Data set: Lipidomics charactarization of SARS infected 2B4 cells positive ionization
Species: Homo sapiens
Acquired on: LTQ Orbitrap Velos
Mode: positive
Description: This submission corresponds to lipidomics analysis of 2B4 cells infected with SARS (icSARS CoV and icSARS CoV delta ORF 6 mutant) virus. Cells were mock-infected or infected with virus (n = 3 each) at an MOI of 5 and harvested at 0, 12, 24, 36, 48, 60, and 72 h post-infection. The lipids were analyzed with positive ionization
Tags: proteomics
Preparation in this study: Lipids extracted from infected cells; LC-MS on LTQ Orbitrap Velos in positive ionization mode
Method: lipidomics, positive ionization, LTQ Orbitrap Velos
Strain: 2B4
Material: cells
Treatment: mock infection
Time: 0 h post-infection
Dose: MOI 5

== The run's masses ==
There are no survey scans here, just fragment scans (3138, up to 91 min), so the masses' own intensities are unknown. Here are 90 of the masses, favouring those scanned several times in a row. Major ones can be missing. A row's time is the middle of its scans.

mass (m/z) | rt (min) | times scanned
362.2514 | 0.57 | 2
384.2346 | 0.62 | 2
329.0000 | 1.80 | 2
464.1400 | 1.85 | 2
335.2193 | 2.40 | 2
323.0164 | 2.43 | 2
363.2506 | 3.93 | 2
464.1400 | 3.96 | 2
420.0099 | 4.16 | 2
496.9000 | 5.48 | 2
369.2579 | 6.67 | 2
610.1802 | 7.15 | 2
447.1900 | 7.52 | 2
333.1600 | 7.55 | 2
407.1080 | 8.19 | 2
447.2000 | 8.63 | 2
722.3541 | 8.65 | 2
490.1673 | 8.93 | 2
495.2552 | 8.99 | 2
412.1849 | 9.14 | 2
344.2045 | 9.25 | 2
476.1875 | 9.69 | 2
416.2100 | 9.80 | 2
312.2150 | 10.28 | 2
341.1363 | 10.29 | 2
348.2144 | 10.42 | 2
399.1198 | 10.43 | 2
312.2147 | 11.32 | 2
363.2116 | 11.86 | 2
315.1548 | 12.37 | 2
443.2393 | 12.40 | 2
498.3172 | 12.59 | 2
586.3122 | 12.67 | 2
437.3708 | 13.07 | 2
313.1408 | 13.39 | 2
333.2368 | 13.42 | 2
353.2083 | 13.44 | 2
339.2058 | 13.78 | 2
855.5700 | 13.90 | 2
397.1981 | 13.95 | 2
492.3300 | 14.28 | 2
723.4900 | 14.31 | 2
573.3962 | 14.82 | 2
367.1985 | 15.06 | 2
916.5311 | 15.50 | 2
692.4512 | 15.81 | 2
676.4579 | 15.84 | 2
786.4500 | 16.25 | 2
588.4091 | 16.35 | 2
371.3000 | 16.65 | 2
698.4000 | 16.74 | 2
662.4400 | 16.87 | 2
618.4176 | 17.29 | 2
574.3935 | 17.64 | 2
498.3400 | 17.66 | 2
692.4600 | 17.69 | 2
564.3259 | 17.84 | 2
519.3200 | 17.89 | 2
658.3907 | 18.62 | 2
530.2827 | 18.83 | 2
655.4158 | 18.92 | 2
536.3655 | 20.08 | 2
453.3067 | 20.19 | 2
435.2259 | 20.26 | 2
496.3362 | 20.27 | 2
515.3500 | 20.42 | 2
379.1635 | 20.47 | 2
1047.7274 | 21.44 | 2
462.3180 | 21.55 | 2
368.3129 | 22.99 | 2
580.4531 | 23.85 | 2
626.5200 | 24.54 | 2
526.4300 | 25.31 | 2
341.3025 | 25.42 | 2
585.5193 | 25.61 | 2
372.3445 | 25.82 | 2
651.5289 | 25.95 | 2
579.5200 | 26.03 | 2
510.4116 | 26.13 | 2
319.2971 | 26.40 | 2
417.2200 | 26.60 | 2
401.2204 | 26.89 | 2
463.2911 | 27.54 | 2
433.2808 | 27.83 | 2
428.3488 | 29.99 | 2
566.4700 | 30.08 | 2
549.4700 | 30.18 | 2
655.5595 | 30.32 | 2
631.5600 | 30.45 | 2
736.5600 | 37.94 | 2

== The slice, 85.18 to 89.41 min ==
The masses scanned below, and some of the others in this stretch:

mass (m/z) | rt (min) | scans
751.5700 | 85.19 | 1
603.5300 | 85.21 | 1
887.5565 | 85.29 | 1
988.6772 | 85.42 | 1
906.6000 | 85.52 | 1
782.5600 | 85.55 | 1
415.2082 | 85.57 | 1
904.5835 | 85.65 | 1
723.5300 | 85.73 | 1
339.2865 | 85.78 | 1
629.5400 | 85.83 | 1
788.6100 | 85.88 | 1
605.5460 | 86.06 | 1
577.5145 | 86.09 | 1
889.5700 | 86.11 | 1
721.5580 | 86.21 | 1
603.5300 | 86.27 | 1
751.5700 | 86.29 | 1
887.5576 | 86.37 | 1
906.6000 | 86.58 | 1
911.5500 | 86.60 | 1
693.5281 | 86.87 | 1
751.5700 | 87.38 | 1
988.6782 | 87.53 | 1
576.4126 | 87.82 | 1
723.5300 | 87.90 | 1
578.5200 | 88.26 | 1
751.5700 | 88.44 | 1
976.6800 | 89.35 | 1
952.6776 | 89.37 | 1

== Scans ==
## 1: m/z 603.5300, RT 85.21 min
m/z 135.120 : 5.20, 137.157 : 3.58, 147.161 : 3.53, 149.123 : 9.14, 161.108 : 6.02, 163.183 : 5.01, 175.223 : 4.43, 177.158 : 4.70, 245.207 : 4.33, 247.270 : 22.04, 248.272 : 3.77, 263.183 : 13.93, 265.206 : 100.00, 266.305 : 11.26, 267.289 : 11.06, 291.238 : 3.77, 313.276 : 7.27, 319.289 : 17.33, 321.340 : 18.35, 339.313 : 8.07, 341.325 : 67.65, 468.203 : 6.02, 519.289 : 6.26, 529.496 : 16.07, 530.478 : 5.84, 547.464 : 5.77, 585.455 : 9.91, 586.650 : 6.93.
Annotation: Composition C39H71O4+; not identified further. This scan alone may not settle the call. Much of the strong signal is not assigned to this ion.

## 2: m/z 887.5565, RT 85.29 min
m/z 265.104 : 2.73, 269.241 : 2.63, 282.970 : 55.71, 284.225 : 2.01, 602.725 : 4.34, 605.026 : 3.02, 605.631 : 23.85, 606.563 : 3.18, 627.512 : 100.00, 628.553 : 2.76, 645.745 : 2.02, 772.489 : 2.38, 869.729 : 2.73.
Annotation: Tentatively the lipid PI 38:4 (C47H83O13P, [M+H]+). This scan alone may not settle the call. (p = 0.69).
Peak assignments:
- 627.512: C44H67O2+

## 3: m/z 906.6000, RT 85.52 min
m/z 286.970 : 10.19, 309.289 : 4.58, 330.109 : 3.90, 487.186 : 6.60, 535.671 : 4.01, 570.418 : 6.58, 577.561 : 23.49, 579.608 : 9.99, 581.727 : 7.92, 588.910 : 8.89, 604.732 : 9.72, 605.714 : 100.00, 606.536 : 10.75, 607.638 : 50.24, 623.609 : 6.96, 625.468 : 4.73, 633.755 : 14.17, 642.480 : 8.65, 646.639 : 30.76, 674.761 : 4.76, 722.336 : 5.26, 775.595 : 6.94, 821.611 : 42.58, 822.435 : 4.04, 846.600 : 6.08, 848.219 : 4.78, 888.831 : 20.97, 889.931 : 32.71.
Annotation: Ion formula probably C47H89NO13P+.

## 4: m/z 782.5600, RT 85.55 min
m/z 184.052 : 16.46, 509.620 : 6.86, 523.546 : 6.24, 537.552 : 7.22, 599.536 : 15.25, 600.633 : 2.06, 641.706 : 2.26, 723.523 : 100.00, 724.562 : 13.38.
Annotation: Ion formula probably C44H81NO8P+. This scan alone may not settle the call.

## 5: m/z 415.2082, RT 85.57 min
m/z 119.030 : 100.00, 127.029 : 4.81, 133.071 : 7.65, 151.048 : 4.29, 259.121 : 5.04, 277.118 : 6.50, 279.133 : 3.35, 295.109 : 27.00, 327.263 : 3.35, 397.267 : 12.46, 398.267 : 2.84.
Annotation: Ion formula probably C24H31O6+. This scan alone may not settle the call. Much of the strong signal is not assigned to this ion.

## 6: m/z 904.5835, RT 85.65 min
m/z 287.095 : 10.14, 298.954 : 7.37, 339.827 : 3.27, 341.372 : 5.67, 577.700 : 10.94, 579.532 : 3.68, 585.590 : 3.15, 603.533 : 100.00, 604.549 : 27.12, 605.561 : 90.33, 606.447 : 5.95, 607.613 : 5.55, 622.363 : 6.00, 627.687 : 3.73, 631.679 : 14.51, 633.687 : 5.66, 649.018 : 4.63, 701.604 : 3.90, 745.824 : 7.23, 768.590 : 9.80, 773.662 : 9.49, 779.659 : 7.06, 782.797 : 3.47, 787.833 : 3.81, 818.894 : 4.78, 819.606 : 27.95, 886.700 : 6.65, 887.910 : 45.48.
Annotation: Ion formula probably C47H87NO13P+. (p = 0.54).
Peak assignments:
- 603.533: C39H71O4+
- 604.549: C35H74NO6+
- 606.447: C32H65NO7P+
- 607.613: C44H79+

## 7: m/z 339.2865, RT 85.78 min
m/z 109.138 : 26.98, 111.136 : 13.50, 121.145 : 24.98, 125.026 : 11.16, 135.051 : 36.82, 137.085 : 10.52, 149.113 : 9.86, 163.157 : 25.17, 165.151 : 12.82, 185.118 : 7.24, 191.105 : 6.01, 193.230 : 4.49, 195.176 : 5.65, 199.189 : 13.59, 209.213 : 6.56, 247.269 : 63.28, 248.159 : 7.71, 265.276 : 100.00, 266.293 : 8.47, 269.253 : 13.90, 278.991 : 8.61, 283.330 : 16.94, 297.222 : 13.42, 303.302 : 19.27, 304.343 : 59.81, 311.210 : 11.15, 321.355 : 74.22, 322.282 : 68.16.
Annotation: Composition C21H39O3+; not identified further. This scan alone may not settle the call. Much of the strong signal is not assigned to this ion.

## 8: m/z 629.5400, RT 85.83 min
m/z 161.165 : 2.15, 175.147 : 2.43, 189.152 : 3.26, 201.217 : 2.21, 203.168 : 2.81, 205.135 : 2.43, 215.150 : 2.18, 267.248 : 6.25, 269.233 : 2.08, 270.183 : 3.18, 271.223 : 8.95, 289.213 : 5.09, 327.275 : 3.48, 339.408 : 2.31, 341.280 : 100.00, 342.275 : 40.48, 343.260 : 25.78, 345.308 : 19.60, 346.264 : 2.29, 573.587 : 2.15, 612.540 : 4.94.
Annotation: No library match. Ranked ion formulas (unconfirmed): C36H73N2O6+, score 0.12.

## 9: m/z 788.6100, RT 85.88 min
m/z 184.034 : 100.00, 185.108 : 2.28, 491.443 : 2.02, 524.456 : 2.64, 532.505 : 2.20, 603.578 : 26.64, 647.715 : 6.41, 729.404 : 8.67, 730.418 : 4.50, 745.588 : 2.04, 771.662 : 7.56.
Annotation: Ion formula probably C44H87NO8P+.

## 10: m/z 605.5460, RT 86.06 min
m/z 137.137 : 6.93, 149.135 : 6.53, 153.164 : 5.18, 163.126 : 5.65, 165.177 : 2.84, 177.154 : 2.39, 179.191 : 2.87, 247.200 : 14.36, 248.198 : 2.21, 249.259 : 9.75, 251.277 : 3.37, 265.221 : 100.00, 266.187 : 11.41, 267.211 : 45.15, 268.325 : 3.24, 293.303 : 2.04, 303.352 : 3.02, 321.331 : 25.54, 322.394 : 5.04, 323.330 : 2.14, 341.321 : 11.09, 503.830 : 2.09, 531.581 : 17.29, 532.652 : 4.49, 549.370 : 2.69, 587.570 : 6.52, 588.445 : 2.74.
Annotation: Ion formula probably C39H73O4+.

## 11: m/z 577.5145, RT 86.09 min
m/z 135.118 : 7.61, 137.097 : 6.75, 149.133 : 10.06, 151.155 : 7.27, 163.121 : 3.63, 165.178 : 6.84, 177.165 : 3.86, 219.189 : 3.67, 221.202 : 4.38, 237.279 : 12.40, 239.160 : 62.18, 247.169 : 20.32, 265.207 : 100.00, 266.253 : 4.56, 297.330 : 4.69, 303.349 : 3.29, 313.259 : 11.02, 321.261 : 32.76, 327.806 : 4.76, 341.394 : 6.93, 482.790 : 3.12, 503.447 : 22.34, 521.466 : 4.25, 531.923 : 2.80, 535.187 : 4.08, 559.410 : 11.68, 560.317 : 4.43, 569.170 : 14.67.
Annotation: Ion formula probably C37H69O4+. This scan alone may not settle the call.

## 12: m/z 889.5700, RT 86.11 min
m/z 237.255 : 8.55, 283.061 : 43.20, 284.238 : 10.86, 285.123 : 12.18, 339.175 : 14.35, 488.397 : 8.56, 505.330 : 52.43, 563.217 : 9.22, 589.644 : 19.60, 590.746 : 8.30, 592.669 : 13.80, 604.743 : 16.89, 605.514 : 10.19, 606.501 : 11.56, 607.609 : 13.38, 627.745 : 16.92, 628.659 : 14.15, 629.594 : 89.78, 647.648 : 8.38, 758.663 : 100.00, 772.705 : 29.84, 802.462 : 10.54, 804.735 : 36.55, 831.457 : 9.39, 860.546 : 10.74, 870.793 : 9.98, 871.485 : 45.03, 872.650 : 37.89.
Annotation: Ion formula probably C47H84O13P+. The selected precursor is its M+2 isotope peak.

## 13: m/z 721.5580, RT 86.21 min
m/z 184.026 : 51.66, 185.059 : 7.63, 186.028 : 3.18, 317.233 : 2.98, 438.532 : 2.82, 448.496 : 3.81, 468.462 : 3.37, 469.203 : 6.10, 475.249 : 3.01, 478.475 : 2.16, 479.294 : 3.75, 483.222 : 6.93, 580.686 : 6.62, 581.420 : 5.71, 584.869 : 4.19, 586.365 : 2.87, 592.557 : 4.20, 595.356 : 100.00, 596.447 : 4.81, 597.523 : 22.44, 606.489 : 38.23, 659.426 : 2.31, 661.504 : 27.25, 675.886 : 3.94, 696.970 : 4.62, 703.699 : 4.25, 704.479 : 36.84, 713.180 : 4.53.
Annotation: Ion formula probably C42H78N2O5P+. This scan alone may not settle the call. (p = 0.70).
Peak assignments:
- 185.059: C12H9O2+
- 661.504: C39H70N2O4P+ (C3H8O lost)

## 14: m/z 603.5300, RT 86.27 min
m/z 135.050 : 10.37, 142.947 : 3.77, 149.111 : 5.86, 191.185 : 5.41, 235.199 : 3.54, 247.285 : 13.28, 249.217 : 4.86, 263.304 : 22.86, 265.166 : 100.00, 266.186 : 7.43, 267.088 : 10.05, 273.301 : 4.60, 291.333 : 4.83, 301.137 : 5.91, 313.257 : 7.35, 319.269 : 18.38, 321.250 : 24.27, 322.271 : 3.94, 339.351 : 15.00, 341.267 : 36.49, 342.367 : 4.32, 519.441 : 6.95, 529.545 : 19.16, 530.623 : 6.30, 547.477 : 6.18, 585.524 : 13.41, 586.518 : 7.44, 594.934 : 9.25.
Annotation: Composition C39H71O4+; not identified further. This scan alone may not settle the call.

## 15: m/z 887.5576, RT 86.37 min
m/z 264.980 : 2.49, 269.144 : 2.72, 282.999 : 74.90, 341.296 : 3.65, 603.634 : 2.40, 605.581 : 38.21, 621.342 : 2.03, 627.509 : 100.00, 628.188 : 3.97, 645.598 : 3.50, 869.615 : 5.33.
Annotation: Tentatively the lipid PI 38:4 (C47H83O13P, [M+H]+). (p = 0.57).
Peak assignments:
- 605.581: C40H77O3+

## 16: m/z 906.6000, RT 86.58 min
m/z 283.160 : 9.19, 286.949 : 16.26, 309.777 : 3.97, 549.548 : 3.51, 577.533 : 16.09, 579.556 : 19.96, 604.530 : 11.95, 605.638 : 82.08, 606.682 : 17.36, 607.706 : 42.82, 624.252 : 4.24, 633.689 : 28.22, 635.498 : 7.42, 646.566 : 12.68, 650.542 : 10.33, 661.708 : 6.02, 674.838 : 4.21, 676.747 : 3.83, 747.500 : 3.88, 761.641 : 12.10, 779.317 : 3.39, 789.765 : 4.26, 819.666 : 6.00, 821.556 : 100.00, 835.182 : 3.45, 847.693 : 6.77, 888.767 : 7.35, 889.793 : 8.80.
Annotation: Ion formula probably C47H89NO13P+. This ion alone may not settle the call.

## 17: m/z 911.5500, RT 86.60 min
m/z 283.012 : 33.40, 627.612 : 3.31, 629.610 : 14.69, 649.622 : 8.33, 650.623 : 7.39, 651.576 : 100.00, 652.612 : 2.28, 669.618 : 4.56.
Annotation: Tentatively the lipid PI 38:3 (C47H85O13P, [M+Na]+). This scan alone may not settle the call. (p = 0.66).
Peak assignments:
- 651.576: C39H81NaO3P+

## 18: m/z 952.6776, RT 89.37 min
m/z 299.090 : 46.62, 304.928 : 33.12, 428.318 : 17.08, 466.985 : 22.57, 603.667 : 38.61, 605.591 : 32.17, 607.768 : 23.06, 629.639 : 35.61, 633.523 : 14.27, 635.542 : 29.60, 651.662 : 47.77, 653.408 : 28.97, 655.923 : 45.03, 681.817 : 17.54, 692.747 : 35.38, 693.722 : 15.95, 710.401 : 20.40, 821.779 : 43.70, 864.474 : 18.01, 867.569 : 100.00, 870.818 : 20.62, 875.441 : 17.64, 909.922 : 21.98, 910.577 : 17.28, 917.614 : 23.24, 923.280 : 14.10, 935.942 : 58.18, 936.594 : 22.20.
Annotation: Ion formula probably C50H99NO13P+.

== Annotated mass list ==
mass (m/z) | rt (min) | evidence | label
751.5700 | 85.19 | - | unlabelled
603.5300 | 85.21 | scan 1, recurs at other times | probably C39H71O4+ (the spectrum may be mixed) (perhaps background, or a peak's tail)
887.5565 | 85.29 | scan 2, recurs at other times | tentatively PI 38:4, C47H83O13P [M+H]+ (perhaps background, or a peak's tail)
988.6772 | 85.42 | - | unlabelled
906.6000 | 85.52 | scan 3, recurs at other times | tentatively C47H89NO13P+ (perhaps background, or a peak's tail)
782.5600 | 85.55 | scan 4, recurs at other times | tentatively C44H81NO8P+ (perhaps background, or a peak's tail)
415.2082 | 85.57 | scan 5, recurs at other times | tentatively C24H31O6+ (the spectrum may be mixed) (perhaps background, or a peak's tail)
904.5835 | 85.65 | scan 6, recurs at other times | tentatively C47H87NO13P+ (perhaps background, or a peak's tail)
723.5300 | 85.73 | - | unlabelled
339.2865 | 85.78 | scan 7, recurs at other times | probably C21H39O3+ (the spectrum may be mixed) (perhaps background, or a peak's tail)
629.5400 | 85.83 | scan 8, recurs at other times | unlabelled (perhaps background, or a peak's tail)
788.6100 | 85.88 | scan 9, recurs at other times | tentatively C44H87NO8P+ (perhaps background, or a peak's tail)
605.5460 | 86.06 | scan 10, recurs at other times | tentatively C39H73O4+ (perhaps background, or a peak's tail)
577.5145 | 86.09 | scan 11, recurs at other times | tentatively C37H69O4+ (perhaps background, or a peak's tail)
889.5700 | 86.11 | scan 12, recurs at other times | perhaps an isotope peak of C47H84O13P+ (perhaps background, or a peak's tail)
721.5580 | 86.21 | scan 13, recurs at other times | tentatively C42H78N2O5P+ (perhaps background, or a peak's tail)
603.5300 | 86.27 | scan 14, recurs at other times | probably C39H71O4+ (perhaps background, or a peak's tail)
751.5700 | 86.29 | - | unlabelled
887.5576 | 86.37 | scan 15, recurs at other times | tentatively PI 38:4, C47H83O13P [M+H]+ (perhaps background, or a peak's tail)
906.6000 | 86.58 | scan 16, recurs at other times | tentatively C47H89NO13P+ (perhaps background, or a peak's tail)
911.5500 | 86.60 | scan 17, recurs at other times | tentatively PI 38:3, C47H85O13P [M+Na]+ (perhaps background, or a peak's tail)
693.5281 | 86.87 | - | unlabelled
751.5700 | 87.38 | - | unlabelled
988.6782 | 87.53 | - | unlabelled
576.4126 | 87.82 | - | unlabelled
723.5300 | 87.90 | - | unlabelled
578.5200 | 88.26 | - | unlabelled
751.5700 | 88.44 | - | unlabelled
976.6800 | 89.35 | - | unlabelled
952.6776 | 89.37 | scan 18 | tentatively C50H99NO13P+